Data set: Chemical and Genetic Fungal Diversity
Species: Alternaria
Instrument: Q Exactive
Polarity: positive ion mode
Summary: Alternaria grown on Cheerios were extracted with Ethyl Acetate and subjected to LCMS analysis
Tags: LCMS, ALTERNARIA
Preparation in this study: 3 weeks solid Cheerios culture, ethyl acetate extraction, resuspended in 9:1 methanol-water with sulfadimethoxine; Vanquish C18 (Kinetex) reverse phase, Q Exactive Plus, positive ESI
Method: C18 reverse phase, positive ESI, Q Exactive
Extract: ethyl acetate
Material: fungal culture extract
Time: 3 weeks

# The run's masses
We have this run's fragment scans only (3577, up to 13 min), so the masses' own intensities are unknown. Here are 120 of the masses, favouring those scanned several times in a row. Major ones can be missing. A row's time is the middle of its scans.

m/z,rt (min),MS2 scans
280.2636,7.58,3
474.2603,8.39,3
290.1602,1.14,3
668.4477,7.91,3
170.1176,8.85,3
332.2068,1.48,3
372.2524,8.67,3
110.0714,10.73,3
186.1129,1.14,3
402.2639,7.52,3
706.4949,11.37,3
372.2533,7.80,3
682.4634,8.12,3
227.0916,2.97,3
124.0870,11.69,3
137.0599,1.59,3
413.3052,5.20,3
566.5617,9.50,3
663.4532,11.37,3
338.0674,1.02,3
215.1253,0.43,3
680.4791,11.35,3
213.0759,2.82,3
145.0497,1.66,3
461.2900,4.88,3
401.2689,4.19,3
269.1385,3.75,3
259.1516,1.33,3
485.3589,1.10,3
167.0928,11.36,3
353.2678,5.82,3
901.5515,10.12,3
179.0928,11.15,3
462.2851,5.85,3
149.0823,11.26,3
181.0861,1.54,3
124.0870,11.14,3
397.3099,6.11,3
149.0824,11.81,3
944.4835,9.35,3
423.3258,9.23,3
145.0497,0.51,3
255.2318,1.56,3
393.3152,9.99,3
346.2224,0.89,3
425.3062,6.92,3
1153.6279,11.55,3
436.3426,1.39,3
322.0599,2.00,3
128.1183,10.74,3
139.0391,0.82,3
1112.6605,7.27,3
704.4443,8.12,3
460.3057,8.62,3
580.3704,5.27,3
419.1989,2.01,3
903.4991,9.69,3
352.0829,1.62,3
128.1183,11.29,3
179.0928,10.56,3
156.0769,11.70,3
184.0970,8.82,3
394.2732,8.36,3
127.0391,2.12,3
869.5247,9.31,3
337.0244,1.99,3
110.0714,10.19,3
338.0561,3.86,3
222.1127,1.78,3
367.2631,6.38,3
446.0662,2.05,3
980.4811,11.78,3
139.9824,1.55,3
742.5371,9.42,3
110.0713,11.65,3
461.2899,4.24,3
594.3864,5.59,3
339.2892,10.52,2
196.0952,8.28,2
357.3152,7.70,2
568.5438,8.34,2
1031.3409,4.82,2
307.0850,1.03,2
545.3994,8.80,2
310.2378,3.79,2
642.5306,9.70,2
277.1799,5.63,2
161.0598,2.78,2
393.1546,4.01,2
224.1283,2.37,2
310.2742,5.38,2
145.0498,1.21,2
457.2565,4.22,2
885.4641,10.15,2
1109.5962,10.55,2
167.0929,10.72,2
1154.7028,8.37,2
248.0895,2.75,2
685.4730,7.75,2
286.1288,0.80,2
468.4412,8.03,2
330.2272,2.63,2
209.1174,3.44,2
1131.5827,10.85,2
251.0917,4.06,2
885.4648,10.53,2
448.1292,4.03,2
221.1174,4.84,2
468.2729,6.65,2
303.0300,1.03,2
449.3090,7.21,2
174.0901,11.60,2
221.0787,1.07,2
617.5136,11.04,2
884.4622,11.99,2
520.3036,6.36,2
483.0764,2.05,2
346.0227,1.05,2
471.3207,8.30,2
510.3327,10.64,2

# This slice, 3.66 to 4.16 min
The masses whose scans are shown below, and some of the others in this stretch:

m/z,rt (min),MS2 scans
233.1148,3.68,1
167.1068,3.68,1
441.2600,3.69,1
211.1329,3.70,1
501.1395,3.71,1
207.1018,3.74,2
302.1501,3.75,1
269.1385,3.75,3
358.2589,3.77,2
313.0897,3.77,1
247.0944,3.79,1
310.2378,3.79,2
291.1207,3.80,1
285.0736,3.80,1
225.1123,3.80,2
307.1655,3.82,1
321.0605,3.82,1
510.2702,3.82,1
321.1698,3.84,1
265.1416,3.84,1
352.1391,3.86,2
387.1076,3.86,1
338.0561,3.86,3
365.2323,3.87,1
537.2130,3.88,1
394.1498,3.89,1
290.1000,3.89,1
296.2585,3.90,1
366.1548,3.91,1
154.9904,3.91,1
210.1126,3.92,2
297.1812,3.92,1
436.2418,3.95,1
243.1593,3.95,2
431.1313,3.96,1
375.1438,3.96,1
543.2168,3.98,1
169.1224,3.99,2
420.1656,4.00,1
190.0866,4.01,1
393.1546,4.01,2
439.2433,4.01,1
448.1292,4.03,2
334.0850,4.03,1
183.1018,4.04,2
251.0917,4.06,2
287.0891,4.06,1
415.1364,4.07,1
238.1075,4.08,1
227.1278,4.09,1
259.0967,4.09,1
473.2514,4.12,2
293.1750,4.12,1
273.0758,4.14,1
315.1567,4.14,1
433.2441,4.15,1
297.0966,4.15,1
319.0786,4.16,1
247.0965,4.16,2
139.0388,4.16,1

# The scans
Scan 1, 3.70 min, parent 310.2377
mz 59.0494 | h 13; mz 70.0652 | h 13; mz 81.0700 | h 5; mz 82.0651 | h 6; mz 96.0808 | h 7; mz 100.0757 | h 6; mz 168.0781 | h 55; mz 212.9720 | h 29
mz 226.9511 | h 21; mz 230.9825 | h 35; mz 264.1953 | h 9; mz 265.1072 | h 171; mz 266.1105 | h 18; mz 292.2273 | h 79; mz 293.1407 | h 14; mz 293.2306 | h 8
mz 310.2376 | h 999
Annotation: Best ion formula, uncertain: C18H32NO3+.

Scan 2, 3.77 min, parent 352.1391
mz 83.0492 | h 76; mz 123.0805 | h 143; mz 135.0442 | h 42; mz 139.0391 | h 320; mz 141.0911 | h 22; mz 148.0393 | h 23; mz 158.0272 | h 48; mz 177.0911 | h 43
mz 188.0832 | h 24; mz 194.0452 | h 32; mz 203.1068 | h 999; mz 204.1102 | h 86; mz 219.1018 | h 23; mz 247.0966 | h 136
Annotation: Best ion formula, uncertain: C17H22NO7+.
Assigned peaks:
- 83.0492: C5H7O+
- 123.0805: C8H11O+
- 135.0442: C8H7O2+
- 139.0391: C7H7O3+
- 177.0911: C11H13O2+
- 203.1068: C13H15O2+
- 247.0966: C14H15O4+

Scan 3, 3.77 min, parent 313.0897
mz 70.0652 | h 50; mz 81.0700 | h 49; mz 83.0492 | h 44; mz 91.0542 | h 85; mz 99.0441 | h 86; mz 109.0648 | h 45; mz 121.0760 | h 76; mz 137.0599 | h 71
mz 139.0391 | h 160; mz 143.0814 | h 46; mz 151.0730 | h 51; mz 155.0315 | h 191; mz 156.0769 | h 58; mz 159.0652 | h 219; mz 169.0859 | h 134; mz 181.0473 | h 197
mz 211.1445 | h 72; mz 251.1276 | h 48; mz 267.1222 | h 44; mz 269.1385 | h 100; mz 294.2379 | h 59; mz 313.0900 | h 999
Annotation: Precursor loses C5H8O4 to 181.0473. Fragments with one fitting formula: 159.0652 C7H11O4+, 156.0769 C6H10N3O2+, 143.0814 C6H11N2O2+, 139.0391 C7H7O3+, 137.0599 C8H9O2+, 121.0760 C7H9N2+, 109.0648 C7H9O+, 99.0441 C5H7O2+, 91.0542 C7H7+, 83.0492 C5H7O+, 81.0700 C6H9+, 70.0652 C4H8N+. Possible markers: 91.0542 (benzyl or tropylium), 70.0652 (proline immonium).

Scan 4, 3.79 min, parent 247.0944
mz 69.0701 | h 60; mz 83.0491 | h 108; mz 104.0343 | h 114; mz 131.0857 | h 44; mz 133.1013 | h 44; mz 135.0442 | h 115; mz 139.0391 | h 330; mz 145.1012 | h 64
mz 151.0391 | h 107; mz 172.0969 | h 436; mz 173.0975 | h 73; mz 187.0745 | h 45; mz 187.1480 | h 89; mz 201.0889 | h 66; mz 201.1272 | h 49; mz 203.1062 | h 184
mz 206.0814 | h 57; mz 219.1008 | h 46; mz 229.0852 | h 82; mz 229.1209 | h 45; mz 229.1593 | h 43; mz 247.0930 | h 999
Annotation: The ion is C12H16NaO4+. A better scan would help confirm this.

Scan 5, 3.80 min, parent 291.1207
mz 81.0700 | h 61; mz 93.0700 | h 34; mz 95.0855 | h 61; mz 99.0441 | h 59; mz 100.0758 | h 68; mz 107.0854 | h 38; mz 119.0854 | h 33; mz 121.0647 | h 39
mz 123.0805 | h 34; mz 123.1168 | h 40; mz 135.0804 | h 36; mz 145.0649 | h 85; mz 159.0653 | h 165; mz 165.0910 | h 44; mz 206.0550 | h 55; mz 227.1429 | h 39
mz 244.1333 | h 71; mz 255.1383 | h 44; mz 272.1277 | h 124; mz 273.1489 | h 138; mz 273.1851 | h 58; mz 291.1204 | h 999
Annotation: Fragments with one fitting formula: 159.0653 C7H11O4+, 135.0804 C9H11O+, 123.1168 C9H15+, 123.0805 C8H11O+, 121.0647 C8H9O+, 119.0854 C9H11+, 107.0854 C8H11+, 100.0758 C5H10NO+, 99.0441 C5H7O2+, 95.0855 C7H11+, 93.0700 C7H9+, 81.0700 C6H9+.

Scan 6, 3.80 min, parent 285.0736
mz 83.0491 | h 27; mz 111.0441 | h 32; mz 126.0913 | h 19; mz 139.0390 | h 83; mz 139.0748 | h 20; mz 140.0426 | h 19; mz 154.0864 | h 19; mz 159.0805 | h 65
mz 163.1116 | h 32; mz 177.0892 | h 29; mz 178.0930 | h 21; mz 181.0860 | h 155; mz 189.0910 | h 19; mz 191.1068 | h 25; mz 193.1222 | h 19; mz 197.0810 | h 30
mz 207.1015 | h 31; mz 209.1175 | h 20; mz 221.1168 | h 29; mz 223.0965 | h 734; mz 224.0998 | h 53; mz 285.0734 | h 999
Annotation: The ion is C14H14NaO5+. Another ion of the same compound would help confirm this.

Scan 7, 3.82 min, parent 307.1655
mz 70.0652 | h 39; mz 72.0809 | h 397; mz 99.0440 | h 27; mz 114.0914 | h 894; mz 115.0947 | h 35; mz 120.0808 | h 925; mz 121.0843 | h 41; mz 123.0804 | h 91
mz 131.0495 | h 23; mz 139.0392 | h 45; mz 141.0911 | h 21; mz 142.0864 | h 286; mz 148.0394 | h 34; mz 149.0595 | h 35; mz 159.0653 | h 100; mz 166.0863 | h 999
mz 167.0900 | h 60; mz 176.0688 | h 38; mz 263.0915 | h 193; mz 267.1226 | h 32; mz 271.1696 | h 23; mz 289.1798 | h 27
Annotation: [M+H]+ of C16H22N2O4; a weak lead is Acetyl-valyl-phenylalanine, CC(=O)NC(C(=O)NC(Cc1ccccc1)C(=O)O)C(C)C or something close to it. Class: Carboxylic acids and derivatives.
Assigned peaks:
- 72.0809: C4H10N+
- 114.0914: C6H12NO+
- 120.0808: C8H10N+
- 123.0804: C8H11O+
- 139.0392: C7H7O3+
- 142.0864: C7H12NO2+
- 159.0653: C7H11O4+
- 166.0863: C9H12NO2+

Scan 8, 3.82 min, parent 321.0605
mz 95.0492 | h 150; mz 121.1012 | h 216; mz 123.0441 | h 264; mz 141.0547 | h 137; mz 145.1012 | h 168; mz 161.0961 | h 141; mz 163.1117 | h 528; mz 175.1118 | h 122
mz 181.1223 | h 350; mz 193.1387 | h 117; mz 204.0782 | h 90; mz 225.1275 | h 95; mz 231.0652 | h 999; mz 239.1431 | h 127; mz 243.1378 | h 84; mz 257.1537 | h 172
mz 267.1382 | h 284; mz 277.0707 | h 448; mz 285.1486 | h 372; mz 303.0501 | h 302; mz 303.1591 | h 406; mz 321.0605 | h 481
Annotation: [M+H]+ of C15H12O8; a weak lead is alternarian acid, COc1cc(O)c(C(=O)O)c(-c2c(C)cc(C(=O)O)oc2=O)c1 or something close to it.

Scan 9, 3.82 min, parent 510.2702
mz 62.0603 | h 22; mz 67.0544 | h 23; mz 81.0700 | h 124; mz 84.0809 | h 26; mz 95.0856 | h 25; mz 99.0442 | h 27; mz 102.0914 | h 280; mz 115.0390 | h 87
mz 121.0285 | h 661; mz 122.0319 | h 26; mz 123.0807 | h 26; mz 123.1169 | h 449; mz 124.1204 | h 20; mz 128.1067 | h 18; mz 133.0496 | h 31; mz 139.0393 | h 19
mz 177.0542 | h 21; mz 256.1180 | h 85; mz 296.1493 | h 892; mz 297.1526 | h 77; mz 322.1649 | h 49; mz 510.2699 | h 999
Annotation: Ranked ion formulas (unconfirmed): C26H40NO9+, score 0.84. Under C26H40NO9+: peaks explained: 322.1649 C17H24NO5+, 296.1493 C15H22NO5+, 256.1180 C12H18NO5+, 123.1169 C9H15+, 121.0285 C7H5O2+, 115.0390 C5H7O3+, 81.0700 C6H9+.

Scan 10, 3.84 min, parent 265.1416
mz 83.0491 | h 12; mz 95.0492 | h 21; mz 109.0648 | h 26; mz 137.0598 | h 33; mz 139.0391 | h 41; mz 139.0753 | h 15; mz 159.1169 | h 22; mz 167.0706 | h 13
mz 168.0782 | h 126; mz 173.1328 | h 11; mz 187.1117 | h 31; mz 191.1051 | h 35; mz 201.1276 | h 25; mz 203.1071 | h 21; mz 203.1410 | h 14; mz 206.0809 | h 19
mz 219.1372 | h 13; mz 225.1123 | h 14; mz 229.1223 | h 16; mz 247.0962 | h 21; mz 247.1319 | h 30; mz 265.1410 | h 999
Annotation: Precursor loses H2O to 247.1319, CH2O2 to 219.1372. Fragments with one fitting formula: 159.1169 C12H15+, 139.0391 C7H7O3+, 109.0648 C7H9O+, 95.0492 C6H7O+, 83.0491 C5H7O+.

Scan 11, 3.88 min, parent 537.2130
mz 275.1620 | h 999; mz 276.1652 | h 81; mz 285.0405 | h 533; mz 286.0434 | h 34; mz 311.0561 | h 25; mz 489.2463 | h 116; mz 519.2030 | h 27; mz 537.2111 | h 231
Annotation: Unassigned.

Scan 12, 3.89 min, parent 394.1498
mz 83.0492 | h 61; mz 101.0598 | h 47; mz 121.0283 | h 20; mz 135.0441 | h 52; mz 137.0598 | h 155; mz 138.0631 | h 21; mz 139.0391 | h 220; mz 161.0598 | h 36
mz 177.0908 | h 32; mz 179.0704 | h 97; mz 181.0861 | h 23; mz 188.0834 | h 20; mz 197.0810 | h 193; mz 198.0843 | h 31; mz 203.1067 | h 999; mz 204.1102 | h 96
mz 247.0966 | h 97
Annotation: Best ion formula, uncertain: C19H24NO8+.
Assigned peaks:
- 83.0492: C5H7O+
- 101.0598: C5H9O2+
- 135.0441: C8H7O2+
- 137.0598: C8H9O2+
- 139.0391: C7H7O3+
- 179.0704: C10H11O3+
- 197.0810: C10H13O4+
- 203.1067: C13H15O2+
- 247.0966: C14H15O4+

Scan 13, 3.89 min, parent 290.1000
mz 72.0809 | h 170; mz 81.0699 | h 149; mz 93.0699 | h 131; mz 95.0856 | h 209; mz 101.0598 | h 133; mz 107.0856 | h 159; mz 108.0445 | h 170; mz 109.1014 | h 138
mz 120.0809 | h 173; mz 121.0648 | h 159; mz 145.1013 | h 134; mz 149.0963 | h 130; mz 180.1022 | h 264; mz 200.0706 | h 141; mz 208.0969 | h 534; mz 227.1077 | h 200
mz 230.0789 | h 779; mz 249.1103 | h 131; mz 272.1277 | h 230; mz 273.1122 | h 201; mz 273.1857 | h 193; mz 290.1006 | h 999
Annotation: Best ion formula, uncertain: C13H17NNaO5+. A better scan would help confirm this.
Assigned peaks:
- 72.0809: C4H10N+
- 81.0699: C6H9+
- 93.0699: C7H9+
- 95.0856: C7H11+
- 101.0598: C5H9O2+
- 107.0856: C8H11+
- 108.0445: C6H6NO+
- 109.1014: C8H13+
- 120.0809: C8H10N+
- 121.0648: C8H9O+
- 145.1013: C11H13+
- 149.0963: C10H13O+
- 180.1022: C10H14NO2+
- 200.0706: C12H10NO2+
- 208.0969: C11H14NO3+ (C2H3NaO2 lost)
- 230.0789: C11H13NNaO3+ (C2H4O2 lost)
- 290.1006: C13H17NNaO5+ precursor

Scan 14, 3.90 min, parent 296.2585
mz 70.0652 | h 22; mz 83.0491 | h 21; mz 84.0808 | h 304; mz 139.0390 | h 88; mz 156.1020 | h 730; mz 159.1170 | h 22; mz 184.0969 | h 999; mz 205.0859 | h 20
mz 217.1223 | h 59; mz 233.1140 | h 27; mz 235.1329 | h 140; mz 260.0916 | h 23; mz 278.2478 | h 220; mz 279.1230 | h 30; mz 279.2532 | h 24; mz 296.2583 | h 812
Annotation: Best ion formula, uncertain: C18H34NO2+.
Assigned peaks:
- 84.0808: C5H10N+
- 156.1020: C8H14NO2+
- 278.2478: C18H32NO+ (H2O lost)
- 296.2583: C18H34NO2+ precursor

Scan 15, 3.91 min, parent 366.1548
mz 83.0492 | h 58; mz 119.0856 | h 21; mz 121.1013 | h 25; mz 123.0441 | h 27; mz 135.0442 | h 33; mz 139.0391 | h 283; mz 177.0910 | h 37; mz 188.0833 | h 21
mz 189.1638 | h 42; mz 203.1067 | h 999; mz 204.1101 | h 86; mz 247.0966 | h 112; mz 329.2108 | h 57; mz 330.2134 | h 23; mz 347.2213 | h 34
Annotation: Best ion formula, uncertain: C18H24NO7+. Another ion of the same compound would help confirm this.
Assigned peaks:
- 83.0492: C5H7O+
- 139.0391: C7H7O3+
- 189.1638: C14H21+
- 203.1067: C13H15O2+
- 247.0966: C14H15O4+

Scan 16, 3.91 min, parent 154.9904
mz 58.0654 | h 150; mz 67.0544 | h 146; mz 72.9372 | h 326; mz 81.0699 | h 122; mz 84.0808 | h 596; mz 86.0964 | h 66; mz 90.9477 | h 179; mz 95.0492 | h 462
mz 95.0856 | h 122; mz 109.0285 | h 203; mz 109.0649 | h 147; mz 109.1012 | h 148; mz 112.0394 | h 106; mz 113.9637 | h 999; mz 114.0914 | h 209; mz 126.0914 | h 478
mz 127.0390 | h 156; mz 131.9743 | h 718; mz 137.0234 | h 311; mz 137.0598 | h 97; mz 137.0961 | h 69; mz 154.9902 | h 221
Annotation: Likely iron adduct ion: FeC4H7N2O+. A better scan would help confirm this.

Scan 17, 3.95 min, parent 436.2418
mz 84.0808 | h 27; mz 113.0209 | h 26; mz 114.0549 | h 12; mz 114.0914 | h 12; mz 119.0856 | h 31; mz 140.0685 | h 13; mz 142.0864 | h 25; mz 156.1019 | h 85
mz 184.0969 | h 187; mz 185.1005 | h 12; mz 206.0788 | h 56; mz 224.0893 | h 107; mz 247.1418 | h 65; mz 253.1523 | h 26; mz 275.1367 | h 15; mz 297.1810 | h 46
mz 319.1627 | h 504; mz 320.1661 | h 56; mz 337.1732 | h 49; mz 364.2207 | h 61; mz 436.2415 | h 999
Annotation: C20H35N3NaO6+; most likely C20H35N3O6 as [M+Na]+. No structure assigned.
Assigned peaks:
- 84.0808: C5H10N+
- 113.0209: C3H6NaO3+
- 119.0856: C9H11+
- 142.0864: C7H12NO2+
- 156.1019: C8H14NO2+
- 184.0969: C9H14NO3+
- 206.0788: C9H13NNaO3+
- 224.0893: C9H15NNaO4+
- 247.1418: C12H20N2NaO2+
- 253.1523: C11H22N2NaO3+
- 297.1810: C15H25N2O4+
- 319.1627: C15H24N2NaO4+
- 337.1732: C15H26N2NaO5+ (C5H9NO lost)
- 364.2207: C17H31N3NaO4+ (C3H4O2 lost)
- 436.2415: C20H35N3NaO6+ precursor

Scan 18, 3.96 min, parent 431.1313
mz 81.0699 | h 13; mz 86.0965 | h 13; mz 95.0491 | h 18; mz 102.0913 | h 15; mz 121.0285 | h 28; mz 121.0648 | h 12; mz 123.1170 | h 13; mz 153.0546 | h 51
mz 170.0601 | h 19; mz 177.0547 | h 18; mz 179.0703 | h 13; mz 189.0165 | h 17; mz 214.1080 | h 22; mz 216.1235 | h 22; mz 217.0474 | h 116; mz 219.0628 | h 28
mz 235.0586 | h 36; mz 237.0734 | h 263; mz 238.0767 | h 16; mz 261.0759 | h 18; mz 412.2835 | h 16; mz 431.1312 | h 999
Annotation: C20H24NaO9+; most likely C20H24O9 as [M+Na]+. No structure assigned.
Assigned peaks:
- 81.0699: C6H9+
- 95.0491: C6H7O+
- 121.0285: C7H5O2+
- 121.0648: C8H9O+
- 123.1170: C9H15+
- 153.0546: C8H9O3+
- 177.0547: C10H9O3+
- 179.0703: C10H11O3+
- 189.0165: C8H6NaO4+
- 217.0474: C10H10NaO4+
- 219.0628: C10H12NaO4+
- 235.0586: C10H12NaO5+
- 237.0734: C10H14NaO5+
- 261.0759: C14H13O5+
- 431.1312: C20H24NaO9+ precursor

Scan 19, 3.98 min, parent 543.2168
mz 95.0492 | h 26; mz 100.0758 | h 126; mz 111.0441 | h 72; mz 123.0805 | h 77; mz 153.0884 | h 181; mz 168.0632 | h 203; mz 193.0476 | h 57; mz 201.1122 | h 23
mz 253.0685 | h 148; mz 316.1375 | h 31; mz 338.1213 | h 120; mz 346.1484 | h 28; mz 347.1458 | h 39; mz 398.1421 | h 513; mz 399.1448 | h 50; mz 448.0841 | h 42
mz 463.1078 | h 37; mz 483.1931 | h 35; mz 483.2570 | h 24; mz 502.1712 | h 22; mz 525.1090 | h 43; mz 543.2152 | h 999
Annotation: Best ion formula, uncertain: C22H36N2NaO12+. Another ion of the same compound would help confirm this.
Assigned peaks:
- 95.0492: C6H7O+
- 100.0758: C5H10NO+
- 111.0441: C6H7O2+
- 123.0805: C8H11O+
- 153.0884: C7H14NaO2+
- 168.0632: C6H11NNaO3+
- 193.0476: C8H10NaO4+
- 201.1122: C10H17O4+
- 253.0685: C10H14NaO6+
- 316.1375: C12H23NNaO7+
- 338.1213: C14H21NNaO7+
- 346.1484: C13H25NNaO8+
- 398.1421: C16H25NNaO9+
- 543.2152: C22H36N2NaO12+ precursor

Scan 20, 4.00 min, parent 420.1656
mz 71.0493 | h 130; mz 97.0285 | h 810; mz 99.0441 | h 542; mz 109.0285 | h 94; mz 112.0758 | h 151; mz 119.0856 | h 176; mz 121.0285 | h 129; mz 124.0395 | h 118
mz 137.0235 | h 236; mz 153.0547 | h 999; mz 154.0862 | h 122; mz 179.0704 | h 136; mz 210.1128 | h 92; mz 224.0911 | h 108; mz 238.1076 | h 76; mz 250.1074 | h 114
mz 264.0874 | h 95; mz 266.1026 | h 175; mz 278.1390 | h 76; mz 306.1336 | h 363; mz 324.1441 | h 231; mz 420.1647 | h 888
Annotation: C21H26NO8+; most likely C21H25NO8 as [M+H]+. No structure assigned.
Assigned peaks:
- 71.0493: C4H7O+
- 97.0285: C5H5O2+
- 99.0441: C5H7O2+
- 109.0285: C6H5O2+
- 112.0758: C6H10NO+
- 119.0856: C9H11+
- 121.0285: C7H5O2+
- 124.0395: C6H6NO2+
- 137.0235: C7H5O3+
- 153.0547: C8H9O3+
- 154.0862: C8H12NO2+
- 179.0704: C10H11O3+
- 210.1128: C11H16NO3+
- 224.0911: C11H14NO4+
- 238.1076: C12H16NO4+
- 250.1074: C13H16NO4+
- 264.0874: C13H14NO5+
- 266.1026: C13H16NO5+
- 278.1390: C15H20NO4+
- 306.1336: C16H20NO5+
- 324.1441: C16H22NO6+ (C5H4O2 lost)
- 420.1647: C21H26NO8+ precursor

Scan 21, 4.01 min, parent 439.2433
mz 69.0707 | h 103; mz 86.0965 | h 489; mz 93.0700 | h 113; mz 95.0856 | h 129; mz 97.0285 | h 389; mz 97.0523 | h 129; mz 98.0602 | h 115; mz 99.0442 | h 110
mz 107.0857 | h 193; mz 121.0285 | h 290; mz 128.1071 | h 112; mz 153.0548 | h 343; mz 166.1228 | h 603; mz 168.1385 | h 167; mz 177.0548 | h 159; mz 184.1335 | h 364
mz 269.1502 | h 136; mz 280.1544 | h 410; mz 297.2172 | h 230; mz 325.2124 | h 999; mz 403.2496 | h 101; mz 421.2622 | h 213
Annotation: Ranked ion formulas (unconfirmed): C22H35N2O7+, score 0.31. Fragments with one fitting formula: 168.1385 C10H18NO+, 166.1228 C10H16NO+, 153.0548 C8H9O3+, 128.1071 C7H14NO+, 107.0857 C8H11+, 99.0442 C5H7O2+, 98.0602 C5H8NO+, 97.0285 C5H5O2+, 95.0856 C7H11+, 93.0700 C7H9+, 86.0965 C5H12N+. Possible markers: 86.0965 (leucine or isoleucine immonium).

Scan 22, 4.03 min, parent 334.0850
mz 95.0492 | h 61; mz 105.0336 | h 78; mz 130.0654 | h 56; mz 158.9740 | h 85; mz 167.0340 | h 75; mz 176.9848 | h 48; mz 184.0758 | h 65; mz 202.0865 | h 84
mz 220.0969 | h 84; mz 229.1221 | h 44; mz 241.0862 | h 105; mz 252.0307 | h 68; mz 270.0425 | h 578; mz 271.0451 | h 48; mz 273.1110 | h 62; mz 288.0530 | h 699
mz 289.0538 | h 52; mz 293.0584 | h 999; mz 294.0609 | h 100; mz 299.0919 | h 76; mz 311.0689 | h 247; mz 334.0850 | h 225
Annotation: Fragments with one fitting formula: 130.0654 C9H8N+, 95.0492 C6H7O+.

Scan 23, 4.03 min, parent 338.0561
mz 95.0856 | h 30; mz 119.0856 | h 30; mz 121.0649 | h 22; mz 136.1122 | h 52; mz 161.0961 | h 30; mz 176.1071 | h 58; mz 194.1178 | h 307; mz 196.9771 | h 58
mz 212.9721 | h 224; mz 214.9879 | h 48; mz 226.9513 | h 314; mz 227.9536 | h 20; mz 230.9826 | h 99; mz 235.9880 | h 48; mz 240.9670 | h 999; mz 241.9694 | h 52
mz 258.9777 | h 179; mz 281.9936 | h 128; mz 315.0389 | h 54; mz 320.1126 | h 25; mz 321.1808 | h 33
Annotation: Likely inorganic or metal-containing ion. A better scan would help confirm this.

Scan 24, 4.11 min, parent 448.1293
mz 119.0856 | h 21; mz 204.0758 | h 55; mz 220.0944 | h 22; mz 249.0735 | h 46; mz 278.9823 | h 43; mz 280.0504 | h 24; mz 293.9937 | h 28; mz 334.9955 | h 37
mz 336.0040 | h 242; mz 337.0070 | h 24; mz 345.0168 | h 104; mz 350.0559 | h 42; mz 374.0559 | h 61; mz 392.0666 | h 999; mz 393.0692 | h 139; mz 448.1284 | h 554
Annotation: Likely metal adduct ion.

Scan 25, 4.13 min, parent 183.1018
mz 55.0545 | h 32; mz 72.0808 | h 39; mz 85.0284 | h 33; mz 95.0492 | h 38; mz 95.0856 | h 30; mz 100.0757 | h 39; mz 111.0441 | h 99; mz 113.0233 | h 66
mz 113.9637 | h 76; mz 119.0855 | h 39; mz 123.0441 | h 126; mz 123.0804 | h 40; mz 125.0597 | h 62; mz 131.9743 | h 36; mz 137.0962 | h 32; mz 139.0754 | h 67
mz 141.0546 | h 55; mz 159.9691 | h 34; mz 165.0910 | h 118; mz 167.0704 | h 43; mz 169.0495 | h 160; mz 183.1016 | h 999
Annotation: C10H15O3+; most likely C10H14O3 as [M+H]+. No structure assigned.
Assigned peaks:
- 55.0545: C4H7+
- 85.0284: C4H5O2+ (C6H10O lost)
- 95.0492: C6H7O+ (C4H8O2 lost)
- 95.0856: C7H11+ (C3H4O3 lost)
- 111.0441: C6H7O2+ (C4H8O lost)
- 113.0233: C5H5O3+ (C5H10 lost)
- 119.0855: C9H11+ (CH2O2 + H2O lost)
- 123.0441: C7H7O2+ (C3H8O lost)
- 123.0804: C8H11O+ (C2H4O2 lost)
- 125.0597: C7H9O2+ (C3H6O lost)
- 137.0962: C9H13O+ (CH2O2 lost)
- 139.0754: C8H11O2+ (C2H4O lost)
- 141.0546: C7H9O3+ (C3H6 lost)
- 165.0910: C10H13O2+ (H2O lost)
- 167.0704: C9H11O3+ (CH4 lost)
- 183.1016: C10H15O3+ precursor

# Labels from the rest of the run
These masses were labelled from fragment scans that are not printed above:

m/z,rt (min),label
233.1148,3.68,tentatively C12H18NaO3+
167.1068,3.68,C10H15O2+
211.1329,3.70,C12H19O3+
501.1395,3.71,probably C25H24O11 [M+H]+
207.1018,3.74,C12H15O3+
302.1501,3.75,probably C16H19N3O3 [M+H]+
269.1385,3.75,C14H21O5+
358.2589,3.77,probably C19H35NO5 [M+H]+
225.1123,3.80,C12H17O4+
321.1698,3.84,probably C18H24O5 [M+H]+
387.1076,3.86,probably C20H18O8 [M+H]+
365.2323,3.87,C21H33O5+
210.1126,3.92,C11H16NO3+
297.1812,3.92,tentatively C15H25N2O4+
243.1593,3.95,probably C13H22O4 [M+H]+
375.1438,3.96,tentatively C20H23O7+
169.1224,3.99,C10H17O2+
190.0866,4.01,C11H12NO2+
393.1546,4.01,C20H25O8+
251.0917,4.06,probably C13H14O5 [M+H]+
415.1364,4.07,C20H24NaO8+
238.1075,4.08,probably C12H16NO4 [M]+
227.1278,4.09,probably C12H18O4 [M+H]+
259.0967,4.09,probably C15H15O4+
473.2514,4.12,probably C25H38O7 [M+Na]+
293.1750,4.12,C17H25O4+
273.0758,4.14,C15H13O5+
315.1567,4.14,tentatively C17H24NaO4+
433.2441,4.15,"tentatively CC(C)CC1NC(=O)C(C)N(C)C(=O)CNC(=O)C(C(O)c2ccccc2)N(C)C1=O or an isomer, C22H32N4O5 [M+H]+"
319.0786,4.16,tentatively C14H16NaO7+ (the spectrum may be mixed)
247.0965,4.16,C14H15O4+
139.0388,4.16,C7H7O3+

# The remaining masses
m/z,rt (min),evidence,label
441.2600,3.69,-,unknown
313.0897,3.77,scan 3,unknown
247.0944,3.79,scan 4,probably C12H16NaO4+
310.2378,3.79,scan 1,tentatively C18H32NO3+
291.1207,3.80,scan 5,unknown
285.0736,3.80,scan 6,probably C14H14NaO5+
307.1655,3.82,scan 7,"tentatively Acetyl-valyl-phenylalanine or an isomer, C16H22N2O4 [M+H]+"
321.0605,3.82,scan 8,"tentatively alternarian acid or an isomer, C15H12O8 [M+H]+"
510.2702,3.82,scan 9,unknown
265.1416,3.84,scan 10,unknown
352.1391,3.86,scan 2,tentatively C17H22NO7+
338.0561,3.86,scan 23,probably an inorganic or metal-containing ion
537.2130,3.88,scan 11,unknown
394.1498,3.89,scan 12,tentatively C19H24NO8+
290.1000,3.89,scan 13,tentatively C13H17NNaO5+
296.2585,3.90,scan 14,tentatively C18H34NO2+
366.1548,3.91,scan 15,tentatively C18H24NO7+
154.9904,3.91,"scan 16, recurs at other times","probably an iron adduct ion (perhaps background, or a peak's tail)"
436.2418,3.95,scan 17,probably C20H35N3O6 [M+Na]+
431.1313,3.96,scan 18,probably C20H24O9 [M+Na]+
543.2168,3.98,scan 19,tentatively C22H36N2NaO12+
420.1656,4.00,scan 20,probably C21H25NO8 [M+H]+
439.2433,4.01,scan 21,unknown
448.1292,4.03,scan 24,probably a metal adduct ion
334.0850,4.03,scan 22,unknown
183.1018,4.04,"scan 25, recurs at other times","probably C10H14O3 [M+H]+ (perhaps background, or a peak's tail)"
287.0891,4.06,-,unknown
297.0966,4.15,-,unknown